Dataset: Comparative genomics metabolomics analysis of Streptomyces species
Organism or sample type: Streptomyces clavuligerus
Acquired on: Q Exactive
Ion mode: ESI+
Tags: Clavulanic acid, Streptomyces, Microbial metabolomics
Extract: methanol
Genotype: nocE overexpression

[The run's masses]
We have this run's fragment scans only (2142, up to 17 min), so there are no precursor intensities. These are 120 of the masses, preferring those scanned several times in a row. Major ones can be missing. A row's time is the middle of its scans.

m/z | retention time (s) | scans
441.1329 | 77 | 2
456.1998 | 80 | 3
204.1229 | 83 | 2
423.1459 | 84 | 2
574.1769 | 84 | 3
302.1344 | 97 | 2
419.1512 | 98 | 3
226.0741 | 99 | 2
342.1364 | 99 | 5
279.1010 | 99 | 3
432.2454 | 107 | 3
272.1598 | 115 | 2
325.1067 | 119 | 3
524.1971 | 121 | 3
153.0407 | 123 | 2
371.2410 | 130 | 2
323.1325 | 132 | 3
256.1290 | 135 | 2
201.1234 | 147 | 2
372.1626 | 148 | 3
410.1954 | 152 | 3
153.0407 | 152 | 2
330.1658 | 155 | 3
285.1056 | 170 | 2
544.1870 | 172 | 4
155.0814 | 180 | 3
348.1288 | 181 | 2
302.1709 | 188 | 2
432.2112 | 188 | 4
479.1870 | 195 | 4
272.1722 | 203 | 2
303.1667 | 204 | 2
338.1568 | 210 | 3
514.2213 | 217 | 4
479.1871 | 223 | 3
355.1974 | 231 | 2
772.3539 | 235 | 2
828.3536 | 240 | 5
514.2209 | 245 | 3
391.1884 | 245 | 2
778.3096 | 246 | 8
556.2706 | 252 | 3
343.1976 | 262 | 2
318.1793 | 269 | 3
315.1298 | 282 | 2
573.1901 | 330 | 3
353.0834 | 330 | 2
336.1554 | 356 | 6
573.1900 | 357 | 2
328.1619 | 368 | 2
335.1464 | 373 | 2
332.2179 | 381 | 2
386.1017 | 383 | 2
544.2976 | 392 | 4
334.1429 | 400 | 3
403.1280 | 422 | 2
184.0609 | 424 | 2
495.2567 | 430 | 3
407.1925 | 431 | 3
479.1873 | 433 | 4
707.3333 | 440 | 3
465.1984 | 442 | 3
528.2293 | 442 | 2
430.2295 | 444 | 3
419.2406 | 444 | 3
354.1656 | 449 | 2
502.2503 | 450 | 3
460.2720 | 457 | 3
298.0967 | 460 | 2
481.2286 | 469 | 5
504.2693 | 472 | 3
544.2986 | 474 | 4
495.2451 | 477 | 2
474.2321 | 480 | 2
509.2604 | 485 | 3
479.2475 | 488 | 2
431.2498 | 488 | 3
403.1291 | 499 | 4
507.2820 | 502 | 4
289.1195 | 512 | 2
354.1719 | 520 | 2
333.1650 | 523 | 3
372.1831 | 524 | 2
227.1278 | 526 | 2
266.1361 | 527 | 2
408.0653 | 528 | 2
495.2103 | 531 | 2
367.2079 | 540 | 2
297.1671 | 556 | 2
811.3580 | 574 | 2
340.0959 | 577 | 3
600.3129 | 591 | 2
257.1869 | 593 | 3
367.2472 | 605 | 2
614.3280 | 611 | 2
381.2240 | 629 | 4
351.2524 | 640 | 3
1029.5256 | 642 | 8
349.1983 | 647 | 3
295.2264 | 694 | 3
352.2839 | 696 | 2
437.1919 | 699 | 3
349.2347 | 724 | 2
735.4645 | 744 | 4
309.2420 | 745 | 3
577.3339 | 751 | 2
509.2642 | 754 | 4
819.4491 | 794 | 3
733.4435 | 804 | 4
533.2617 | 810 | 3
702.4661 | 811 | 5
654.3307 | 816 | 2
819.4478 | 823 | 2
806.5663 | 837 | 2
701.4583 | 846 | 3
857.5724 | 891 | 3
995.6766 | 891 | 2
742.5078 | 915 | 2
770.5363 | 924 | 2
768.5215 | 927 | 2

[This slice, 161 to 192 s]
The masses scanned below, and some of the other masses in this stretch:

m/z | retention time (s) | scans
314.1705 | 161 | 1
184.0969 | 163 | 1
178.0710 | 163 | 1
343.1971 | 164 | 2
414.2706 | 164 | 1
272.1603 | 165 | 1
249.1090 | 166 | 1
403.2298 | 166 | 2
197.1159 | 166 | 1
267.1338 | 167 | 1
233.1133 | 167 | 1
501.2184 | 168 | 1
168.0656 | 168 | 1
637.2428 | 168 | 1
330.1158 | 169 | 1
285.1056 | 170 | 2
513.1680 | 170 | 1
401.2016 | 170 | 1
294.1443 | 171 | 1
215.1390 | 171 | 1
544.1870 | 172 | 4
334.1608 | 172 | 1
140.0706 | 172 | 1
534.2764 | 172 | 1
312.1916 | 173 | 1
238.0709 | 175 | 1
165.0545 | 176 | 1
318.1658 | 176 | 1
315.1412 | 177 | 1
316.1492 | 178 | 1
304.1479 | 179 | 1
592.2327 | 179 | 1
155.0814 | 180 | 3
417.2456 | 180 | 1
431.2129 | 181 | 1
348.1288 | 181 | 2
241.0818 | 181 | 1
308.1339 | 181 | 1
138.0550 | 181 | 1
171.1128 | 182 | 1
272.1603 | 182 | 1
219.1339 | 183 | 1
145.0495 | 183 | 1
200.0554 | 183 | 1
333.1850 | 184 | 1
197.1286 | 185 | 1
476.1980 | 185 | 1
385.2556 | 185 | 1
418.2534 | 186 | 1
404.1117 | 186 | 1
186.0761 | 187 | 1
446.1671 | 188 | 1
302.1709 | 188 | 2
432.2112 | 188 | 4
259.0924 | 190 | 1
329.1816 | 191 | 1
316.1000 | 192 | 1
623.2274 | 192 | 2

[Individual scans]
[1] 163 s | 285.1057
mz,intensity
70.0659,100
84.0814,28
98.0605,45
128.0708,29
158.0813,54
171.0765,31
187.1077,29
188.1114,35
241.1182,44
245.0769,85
Likely formula C10H18N2O6 ([M+Na]+, ion C10H18N2NaO6+). Class: Carboxylic acids and derivatives. A better scan would help confirm this.
Annotated peaks: 70.0659 C4H8N+ | 84.0814 C5H10N+ | 98.0605 C5H8NO+ | 128.0708 C6H10NO2+ | 158.0813 C7H12NO3+ | 171.0765 C7H11N2O3+ | 187.1077 C8H15N2O3+

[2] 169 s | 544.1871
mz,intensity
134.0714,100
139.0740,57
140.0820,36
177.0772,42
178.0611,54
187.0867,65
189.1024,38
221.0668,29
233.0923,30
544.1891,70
Best formula C23H23F2N9O5 as [M+H]+; not identified further.
Annotated peaks: 134.0714 C7H8N3+ | 140.0820 C6H10N3O+ | 177.0772 C8H9N4O+ | 178.0611 C8H8N3O2+ | 221.0668 C9H9N4O3+ | 544.1891 C23H24F2N9O5+ (precursor)

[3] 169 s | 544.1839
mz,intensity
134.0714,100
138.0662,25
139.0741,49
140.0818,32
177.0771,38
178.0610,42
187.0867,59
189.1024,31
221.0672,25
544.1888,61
By mass alone: 140.0818 C6H10N3O+, 138.0662 C6H8N3O+, 134.0714 C7H8N3+. Formula: undetermined. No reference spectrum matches.

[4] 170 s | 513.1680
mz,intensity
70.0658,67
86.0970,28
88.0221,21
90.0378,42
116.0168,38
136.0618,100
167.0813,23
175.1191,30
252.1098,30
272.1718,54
By mass alone: 136.0618 C5H6N5+, 86.0970 C5H12N+. Often a marker: 136.0618 (protonated adenine), 86.0970 (leucine or isoleucine immonium); isomers are possible. Formula: undetermined. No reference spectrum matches.

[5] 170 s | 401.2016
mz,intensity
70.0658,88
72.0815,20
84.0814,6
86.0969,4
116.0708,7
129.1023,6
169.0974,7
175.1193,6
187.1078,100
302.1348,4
Likely formula C17H28N4O7 ([M+H]+, ion C17H29N4O7+). Class: Polypeptides.
Annotated peaks: 70.0658 C4H8N+ | 72.0815 C4H10N+ | 84.0814 C5H10N+ | 86.0969 C5H12N+ | 116.0708 C5H10NO2+ | 129.1023 C6H13N2O+ | 169.0974 C8H13N2O2+ | 175.1193 C6H15N4O2+ | 187.1078 C8H15N2O3+ | 302.1348 C12H20N3O6+
Candidates for C17H28N4O7 [M+H]+, with the chance of each: CC(NC(=O)C1CCCN1C(=O)C(CC(=O)O)NC(=O)C(N)C(C)C)C(=O)O (in silico) 0.16 | none of these 0.84

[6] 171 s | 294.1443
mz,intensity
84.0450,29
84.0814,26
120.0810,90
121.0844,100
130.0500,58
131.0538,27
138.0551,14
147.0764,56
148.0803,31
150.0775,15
Likely Phe-Gln, NC(=O)CCC(NC(=O)C(N)Cc1ccccc1)C(=O)O or a close isomer (C14H19N3O4, [M+H]+). Class: Carboxylic acids and derivatives.
Annotated peaks: 84.0450 C4H6NO+ | 84.0814 C5H10N+ | 120.0810 C8H10N+ | 130.0500 C5H8NO3+ | 138.0551 C7H8NO2+ | 147.0764 C5H11N2O3+

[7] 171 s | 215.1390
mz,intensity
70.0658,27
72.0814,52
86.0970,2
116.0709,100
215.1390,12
Ion formula C10H19N2O3+; adduct and structure open. Class: Carboxylic acids and derivatives.
Annotated peaks: 70.0658 C4H8N+ | 72.0814 C4H10N+ | 116.0709 C5H10NO2+ | 215.1390 C10H19N2O3+ (precursor)

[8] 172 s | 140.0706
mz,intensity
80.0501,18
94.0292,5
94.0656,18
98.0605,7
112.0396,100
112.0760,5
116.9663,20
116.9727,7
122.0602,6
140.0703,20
Ion formula C7H10NO2+; adduct and structure open. May be an in-source fragment.
Annotated peaks: 80.0501 C5H6N+ | 94.0292 C5H4NO+ | 94.0656 C6H8N+ | 98.0605 C5H8NO+ | 112.0396 C5H6NO2+ | 112.0760 C6H10NO+ | 122.0602 C7H8NO+ | 140.0703 C7H10NO2+ (precursor)

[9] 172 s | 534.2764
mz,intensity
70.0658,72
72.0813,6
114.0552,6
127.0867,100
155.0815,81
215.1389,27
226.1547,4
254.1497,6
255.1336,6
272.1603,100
By mass alone: 155.0815 C7H11N2O2+, 127.0867 C6H11N2O+, 114.0552 C5H8NO2+, 72.0813 C4H10N+, 70.0658 C4H8N+. Often a marker: 70.0658 (proline immonium); isomers are possible. Ranked ion formulas (unconfirmed): C22H40N5O10+ 0.16. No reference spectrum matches.

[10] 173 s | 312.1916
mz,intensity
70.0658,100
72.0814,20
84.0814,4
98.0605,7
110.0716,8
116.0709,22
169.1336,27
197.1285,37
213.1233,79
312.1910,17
C15H25N3O4, seen as [M+H]+. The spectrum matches Val-pro-pro, CC(C)C(N)C(=O)N1CCCC1C(=O)N1CCCC1C(=O)O (MSI level 2). Belongs to Polypeptides.
Annotated peaks: 70.0658 C4H8N+ pyrrolinium (proline/pyrrolidine immonium) | 72.0814 C4H10N+ valine immonium | 116.0709 C5H10NO2+ (*N1CCCC1C(=O)O) | 169.1336 C9H17N2O+ (*C1CCCN1C(=O)C(N)C(C)C) | 197.1285 C10H17N2O2+ (*C(=O)C1CCCN1C(=O)C(N)C(C)C) | 213.1233 C10H17N2O3+ (*N1CCCC1C(=O)N1CCCC1C(=O)O) | 312.1910 C15H26N3O4+ (precursor)

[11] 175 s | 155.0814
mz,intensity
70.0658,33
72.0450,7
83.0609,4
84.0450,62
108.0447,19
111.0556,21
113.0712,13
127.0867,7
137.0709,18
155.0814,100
Ion formula C7H11N2O2+; adduct and structure open.
Annotated peaks: 70.0658 C4H8N+ | 72.0450 C3H6NO+ | 83.0609 C4H7N2+ | 84.0450 C4H6NO+ | 108.0447 C6H6NO+ | 111.0556 C5H7N2O+ | 113.0712 C5H9N2O+ | 127.0867 C6H11N2O+ | 137.0709 C7H9N2O+ | 155.0814 C7H11N2O2+ (precursor)

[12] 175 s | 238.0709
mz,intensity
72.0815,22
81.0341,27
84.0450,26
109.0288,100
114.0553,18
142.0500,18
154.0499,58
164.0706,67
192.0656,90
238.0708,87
Likely formula C11H11NO5 ([M+H]+, ion C11H12NO5+). Class: Carboxylic acids and derivatives.
Annotated peaks: 81.0341 C5H5O+ | 84.0450 C4H6NO+ | 109.0288 C6H5O2+ | 114.0553 C5H8NO2+ | 142.0500 C6H8NO3+ | 154.0499 C7H8NO3+ | 164.0706 C9H10NO2+ | 192.0656 C10H10NO3+ | 238.0708 C11H12NO5+ (precursor)
Candidates for C11H11NO5 [M+H]+, with the chance of each: O=C(CN1C(=O)CCC1C(=O)O)c1ccco1 0.37 | none of these 0.63

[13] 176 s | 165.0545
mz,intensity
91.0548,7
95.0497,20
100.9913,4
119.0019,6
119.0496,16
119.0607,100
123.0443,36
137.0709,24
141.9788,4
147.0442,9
Ion formula C9H9O3+; adduct and structure open. A better scan would help confirm this.

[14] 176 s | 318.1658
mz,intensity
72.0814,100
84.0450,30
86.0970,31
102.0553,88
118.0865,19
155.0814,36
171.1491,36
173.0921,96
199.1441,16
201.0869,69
Likely formula C13H23N3O6 ([M+H]+, ion C13H24N3O6+).
Annotated peaks: 72.0814 C4H10N+ | 84.0450 C4H6NO+ | 86.0970 C5H12N+ | 102.0553 C4H8NO2+ | 118.0865 C5H12NO2+ | 155.0814 C7H11N2O2+ | 171.1491 C9H19N2O+ | 173.0921 C7H13N2O3+ | 199.1441 C10H19N2O2+ | 201.0869 C8H13N2O4+
Candidates for C13H23N3O6 [M+H]+, with the chance of each: Ala-Glu-Val, CC(N)C(=O)NC(CCC(=O)O)C(=O)NC(C(=O)O)C(C)C 0.32 | none of these 0.68

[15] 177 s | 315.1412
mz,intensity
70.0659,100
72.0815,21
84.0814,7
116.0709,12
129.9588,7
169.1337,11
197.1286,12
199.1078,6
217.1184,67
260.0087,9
By mass alone: 169.1337 C9H17N2O+, 116.0709 C5H10NO2+, 84.0814 C5H10N+. Formula: undetermined. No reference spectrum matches.

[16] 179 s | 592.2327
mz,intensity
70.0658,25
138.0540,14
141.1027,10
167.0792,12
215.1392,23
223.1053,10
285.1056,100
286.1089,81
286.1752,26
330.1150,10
By mass alone: 141.1027 C7H13N2O+. Formula: undetermined. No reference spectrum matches.

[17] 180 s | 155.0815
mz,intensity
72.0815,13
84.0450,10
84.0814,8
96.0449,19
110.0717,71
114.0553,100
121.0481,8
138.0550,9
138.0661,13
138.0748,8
Ion formula C7H11N2O2+; adduct and structure open.
Annotated peaks: 72.0815 C4H10N+ | 84.0450 C4H6NO+ | 84.0814 C5H10N+ | 96.0449 C5H6NO+ | 114.0553 C5H8NO2+ | 138.0550 C7H8NO2+

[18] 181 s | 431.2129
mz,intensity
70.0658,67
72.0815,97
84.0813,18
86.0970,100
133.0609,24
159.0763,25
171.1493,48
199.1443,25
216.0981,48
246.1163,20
By mass alone: 171.1493 C9H19N2O+, 159.0763 C6H11N2O3+, 86.0970 C5H12N+, 84.0813 C5H10N+, 72.0815 C4H10N+, 70.0658 C4H8N+. Often a marker: 86.0970 (leucine or isoleucine immonium), 84.0813 (lysine or pipecolate immonium), 70.0658 (proline immonium); isomers are possible. Ranked ion formulas (unconfirmed): C18H31N4O8+ 0.23. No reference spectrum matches.

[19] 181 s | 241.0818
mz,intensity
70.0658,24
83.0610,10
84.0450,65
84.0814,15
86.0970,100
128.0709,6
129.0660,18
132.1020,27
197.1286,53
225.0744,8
Ion formula C10H13N2O5+; adduct and structure open. Another ion of the same compound would help confirm this.

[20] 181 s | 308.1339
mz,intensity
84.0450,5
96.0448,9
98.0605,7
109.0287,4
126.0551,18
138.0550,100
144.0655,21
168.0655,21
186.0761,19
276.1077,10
Likely formula C12H21NO8 ([M+H]+, ion C12H22NO8+). Class: Organooxygen compounds.
Annotated peaks: 84.0450 C4H6NO+ | 96.0448 C5H6NO+ | 98.0605 C5H8NO+ | 126.0551 C6H8NO2+ | 138.0550 C7H8NO2+ | 144.0655 C6H10NO3+ | 168.0655 C8H10NO3+ | 186.0761 C8H12NO4+ | 276.1077 C11H18NO7+
Candidates for C12H21NO8 [M+H]+, with the chance of each: COC1OC(CO)C(O)C(OC(C)C(=O)O)C1NC(C)=O 0.47 | none of these 0.53

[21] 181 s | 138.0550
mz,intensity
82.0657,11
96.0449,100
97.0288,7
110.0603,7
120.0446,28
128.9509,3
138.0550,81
Ion formula C7H8NO2+; adduct and structure open.
Annotated peaks: 82.0657 C5H8N+ | 96.0449 C5H6NO+ | 97.0288 C5H5O2+ | 110.0603 C6H8NO+ | 120.0446 C7H6NO+ | 138.0550 C7H8NO2+ (precursor)

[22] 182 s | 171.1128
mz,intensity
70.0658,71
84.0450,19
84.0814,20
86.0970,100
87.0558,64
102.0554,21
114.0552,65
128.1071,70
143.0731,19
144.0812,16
Ion formula C8H15N2O2+; adduct and structure open.
Annotated peaks: 70.0658 C4H8N+ | 84.0450 C4H6NO+ | 84.0814 C5H10N+ | 86.0970 C5H12N+ | 87.0558 C3H7N2O+ | 102.0554 C4H8NO2+ | 114.0552 C5H8NO2+ | 128.1071 C7H14NO+

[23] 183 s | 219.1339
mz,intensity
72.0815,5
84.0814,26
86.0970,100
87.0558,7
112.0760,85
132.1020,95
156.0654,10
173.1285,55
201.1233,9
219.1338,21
Formula C9H18N2O4, ion [M+H]+. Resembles Serylleucine (CC(C)CC(NC(=O)C(N)CO)C(=O)O) but not peak for peak; possibly an isomer. (Organic acids and derivatives / Carboxylic acids and derivatives).
Annotated peaks: 86.0970 C5H12N+ | 87.0558 C3H7N2O+ | 132.1020 C6H14NO2+ | 173.1285 C8H17N2O2+ | 201.1233 C9H17N2O3+ | 219.1338 C9H19N2O4+ (precursor)

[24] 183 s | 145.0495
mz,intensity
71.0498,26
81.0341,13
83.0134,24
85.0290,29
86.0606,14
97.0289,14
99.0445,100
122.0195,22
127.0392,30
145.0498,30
Ion formula C6H9O4+; adduct and structure open.
Annotated peaks: 71.0498 C4H7O+ | 81.0341 C5H5O+ | 83.0134 C4H3O2+ | 85.0290 C4H5O2+ | 97.0289 C5H5O2+ | 99.0445 C5H7O2+ | 127.0392 C6H7O3+ | 145.0498 C6H9O4+ (precursor)

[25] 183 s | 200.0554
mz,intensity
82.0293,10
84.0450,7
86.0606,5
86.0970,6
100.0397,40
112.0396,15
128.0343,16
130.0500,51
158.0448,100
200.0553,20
Ion formula C8H10NO5+; adduct and structure open. Class: Carboxylic acids and derivatives.
Annotated peaks: 82.0293 C4H4NO+ | 84.0450 C4H6NO+ | 86.0606 C4H8NO+ | 100.0397 C4H6NO2+ | 112.0396 C5H6NO2+ | 128.0343 C5H6NO3+ | 130.0500 C5H8NO3+ | 158.0448 C6H8NO4+ | 200.0553 C8H10NO5+ (precursor)
Candidates, with the chance of each: Clavulanic acid, O=C(O)C1C(=CCO)OC2CC(=O)N21 as [M+H]+ 0.13 | 2-(2-oxopropanoylamino)pentanedioic acid, CC(=O)C(=O)NC(CCC(=O)O)C(=O)O as [M+H-H2O]+ 0.11 | CC(=O)NC1=CC(C(O)C=O)OC1=O as [M+H]+ 0.04 | none of these 0.72

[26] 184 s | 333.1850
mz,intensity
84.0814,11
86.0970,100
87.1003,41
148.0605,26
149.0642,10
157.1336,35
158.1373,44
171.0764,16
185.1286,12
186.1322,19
By mass alone: 171.0764 C7H11N2O3+, 157.1336 C8H17N2O+, 86.0970 C5H12N+, 84.0814 C5H10N+. Often a marker: 86.0970 (leucine or isoleucine immonium); isomers are possible. Formula: undetermined. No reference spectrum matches.

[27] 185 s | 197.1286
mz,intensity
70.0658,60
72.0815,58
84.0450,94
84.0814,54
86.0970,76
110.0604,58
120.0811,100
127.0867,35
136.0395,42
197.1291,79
Ion formula C10H17N2O2+; adduct and structure open.
Annotated peaks: 70.0658 C4H8N+ | 72.0815 C4H10N+ | 84.0450 C4H6NO+ | 84.0814 C5H10N+ | 86.0970 C5H12N+ | 110.0604 C6H8NO+ | 120.0811 C8H10N+ | 127.0867 C6H11N2O+ | 197.1291 C10H17N2O2+ (precursor)

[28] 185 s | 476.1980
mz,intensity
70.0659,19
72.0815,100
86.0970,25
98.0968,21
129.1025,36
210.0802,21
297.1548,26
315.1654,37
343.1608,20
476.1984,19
Likely formula C18H29N5O10 ([M+H]+, ion C18H30N5O10+).
Annotated peaks: 70.0659 C4H8N+ | 72.0815 C4H10N+ | 86.0970 C5H12N+ | 98.0968 C6H12N+ | 129.1025 C6H13N2O+ | 210.0802 C13H10N2O+• | 297.1548 C12H25O8+ | 315.1654 C12H27O9+ | 476.1984 C18H30N5O10+ (precursor)

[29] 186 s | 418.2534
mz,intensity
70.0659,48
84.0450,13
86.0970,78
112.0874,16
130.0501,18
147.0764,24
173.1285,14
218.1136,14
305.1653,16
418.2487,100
By mass alone: 173.1285 C8H17N2O2+, 147.0764 C5H11N2O3+, 130.0501 C5H8NO3+, 112.0874 C5H10N3+, 86.0970 C5H12N+, 84.0450 C4H6NO+. Often a marker: 86.0970 (leucine or isoleucine immonium), 84.0450 (glutamate or glutamine fragment); isomers are possible. Formula: undetermined. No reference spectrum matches.

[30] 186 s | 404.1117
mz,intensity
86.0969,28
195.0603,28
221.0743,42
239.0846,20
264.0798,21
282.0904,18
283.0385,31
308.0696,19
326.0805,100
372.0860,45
Losses from the precursor: CH4O to 372.0860. By mass alone: 86.0969 C5H12N+. Often a marker: 86.0969 (leucine or isoleucine immonium); isomers are possible. Ranked ion formulas (unconfirmed): C15H22N3O8S+ 0.28. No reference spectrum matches.

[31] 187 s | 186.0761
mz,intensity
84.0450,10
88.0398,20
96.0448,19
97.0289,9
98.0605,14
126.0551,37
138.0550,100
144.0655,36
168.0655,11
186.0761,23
Ion formula C8H12NO4+; adduct and structure open. Class: Organooxygen compounds.
Annotated peaks: 84.0450 C4H6NO+ | 88.0398 C3H6NO2+ | 96.0448 C5H6NO+ | 97.0289 C5H5O2+ | 98.0605 C5H8NO+ | 126.0551 C6H8NO2+ | 138.0550 C7H8NO2+ | 144.0655 C6H10NO3+ | 168.0655 C8H10NO3+ | 186.0761 C8H12NO4+ (precursor)

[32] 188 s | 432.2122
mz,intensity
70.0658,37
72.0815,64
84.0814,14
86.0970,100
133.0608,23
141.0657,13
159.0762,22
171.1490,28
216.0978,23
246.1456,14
By mass alone: 159.0762 C6H11N2O3+, 141.0657 C6H9N2O2+, 86.0970 C5H12N+, 84.0814 C5H10N+, 72.0815 C4H10N+. Often a marker: 86.0970 (leucine or isoleucine immonium); isomers are possible. Formula: undetermined. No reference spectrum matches.

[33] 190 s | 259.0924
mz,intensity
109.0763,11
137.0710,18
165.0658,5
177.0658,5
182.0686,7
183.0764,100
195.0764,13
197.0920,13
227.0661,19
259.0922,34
Likely formula C10H14N2O6 ([M+H]+, ion C10H15N2O6+). Class: Carboxylic acids and derivatives.
Annotated peaks: 109.0763 C6H9N2+ | 137.0710 C7H9N2O+ | 165.0658 C8H9N2O2+ | 177.0658 C9H9N2O2+ | 183.0764 C8H11N2O3+ | 195.0764 C9H11N2O3+ | 197.0920 C9H13N2O3+ | 227.0661 C9H11N2O5+ | 259.0922 C10H15N2O6+ (precursor)

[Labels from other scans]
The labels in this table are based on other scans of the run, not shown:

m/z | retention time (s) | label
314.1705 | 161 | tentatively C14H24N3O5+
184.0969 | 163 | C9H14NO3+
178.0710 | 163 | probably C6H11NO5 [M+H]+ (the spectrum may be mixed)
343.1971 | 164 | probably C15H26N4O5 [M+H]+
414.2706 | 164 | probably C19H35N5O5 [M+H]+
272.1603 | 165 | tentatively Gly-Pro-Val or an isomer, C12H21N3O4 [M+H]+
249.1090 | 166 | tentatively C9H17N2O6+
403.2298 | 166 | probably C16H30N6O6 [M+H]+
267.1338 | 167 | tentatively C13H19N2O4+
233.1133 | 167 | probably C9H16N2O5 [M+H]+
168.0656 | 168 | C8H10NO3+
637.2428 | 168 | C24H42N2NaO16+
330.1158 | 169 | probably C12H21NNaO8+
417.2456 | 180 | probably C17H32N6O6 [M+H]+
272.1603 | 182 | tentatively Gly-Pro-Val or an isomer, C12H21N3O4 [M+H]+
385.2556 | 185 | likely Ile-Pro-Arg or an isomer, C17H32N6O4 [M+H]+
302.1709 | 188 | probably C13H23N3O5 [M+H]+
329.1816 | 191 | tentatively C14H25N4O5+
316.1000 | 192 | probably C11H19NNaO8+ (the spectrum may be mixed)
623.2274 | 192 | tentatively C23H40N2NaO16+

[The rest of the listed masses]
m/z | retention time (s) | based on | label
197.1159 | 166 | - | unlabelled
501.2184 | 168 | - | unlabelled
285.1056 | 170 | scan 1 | probably C10H18N2O6 [M+Na]+
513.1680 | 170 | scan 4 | unlabelled
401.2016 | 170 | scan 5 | probably C17H28N4O7 [M+H]+
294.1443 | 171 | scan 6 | likely Phe-Gln or an isomer, C14H19N3O4 [M+H]+
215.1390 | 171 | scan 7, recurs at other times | C10H19N2O3+ (perhaps background, or a peak's tail)
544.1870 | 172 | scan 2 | probably C23H23F2N9O5 [M+H]+
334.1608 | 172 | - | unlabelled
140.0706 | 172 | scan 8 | C7H10NO2+
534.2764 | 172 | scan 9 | unlabelled
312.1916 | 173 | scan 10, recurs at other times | putatively Val-pro-pro, C15H25N3O4 [M+H]+ (perhaps background, or a peak's tail)
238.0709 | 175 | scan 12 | probably C11H11NO5 [M+H]+
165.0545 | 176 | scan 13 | probably C9H9O3+
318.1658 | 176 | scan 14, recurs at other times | probably C13H23N3O6 [M+H]+ (perhaps background, or a peak's tail)
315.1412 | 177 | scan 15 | unlabelled
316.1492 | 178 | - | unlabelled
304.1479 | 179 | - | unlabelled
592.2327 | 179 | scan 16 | unlabelled
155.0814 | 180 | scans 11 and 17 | C7H11N2O2+
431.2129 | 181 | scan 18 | unlabelled
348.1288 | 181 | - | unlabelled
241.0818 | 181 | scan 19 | probably C10H13N2O5+
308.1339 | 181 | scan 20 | probably C12H21NO8 [M+H]+
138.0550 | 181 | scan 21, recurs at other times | C7H8NO2+ (perhaps background, or a peak's tail)
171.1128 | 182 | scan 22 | C8H15N2O2+
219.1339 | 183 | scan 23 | tentatively Serylleucine or an isomer, C9H18N2O4 [M+H]+
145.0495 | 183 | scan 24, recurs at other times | C6H9O4+ (perhaps background, or a peak's tail)
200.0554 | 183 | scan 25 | C8H10NO5+
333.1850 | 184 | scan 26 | unlabelled
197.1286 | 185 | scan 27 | C10H17N2O2+
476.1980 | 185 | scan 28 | probably C18H29N5O10 [M+H]+
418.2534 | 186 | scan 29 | unlabelled
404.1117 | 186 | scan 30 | unlabelled
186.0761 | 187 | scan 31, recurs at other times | C8H12NO4+ (perhaps background, or a peak's tail)
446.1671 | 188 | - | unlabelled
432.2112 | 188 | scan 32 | unlabelled
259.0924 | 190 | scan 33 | probably C10H14N2O6 [M+H]+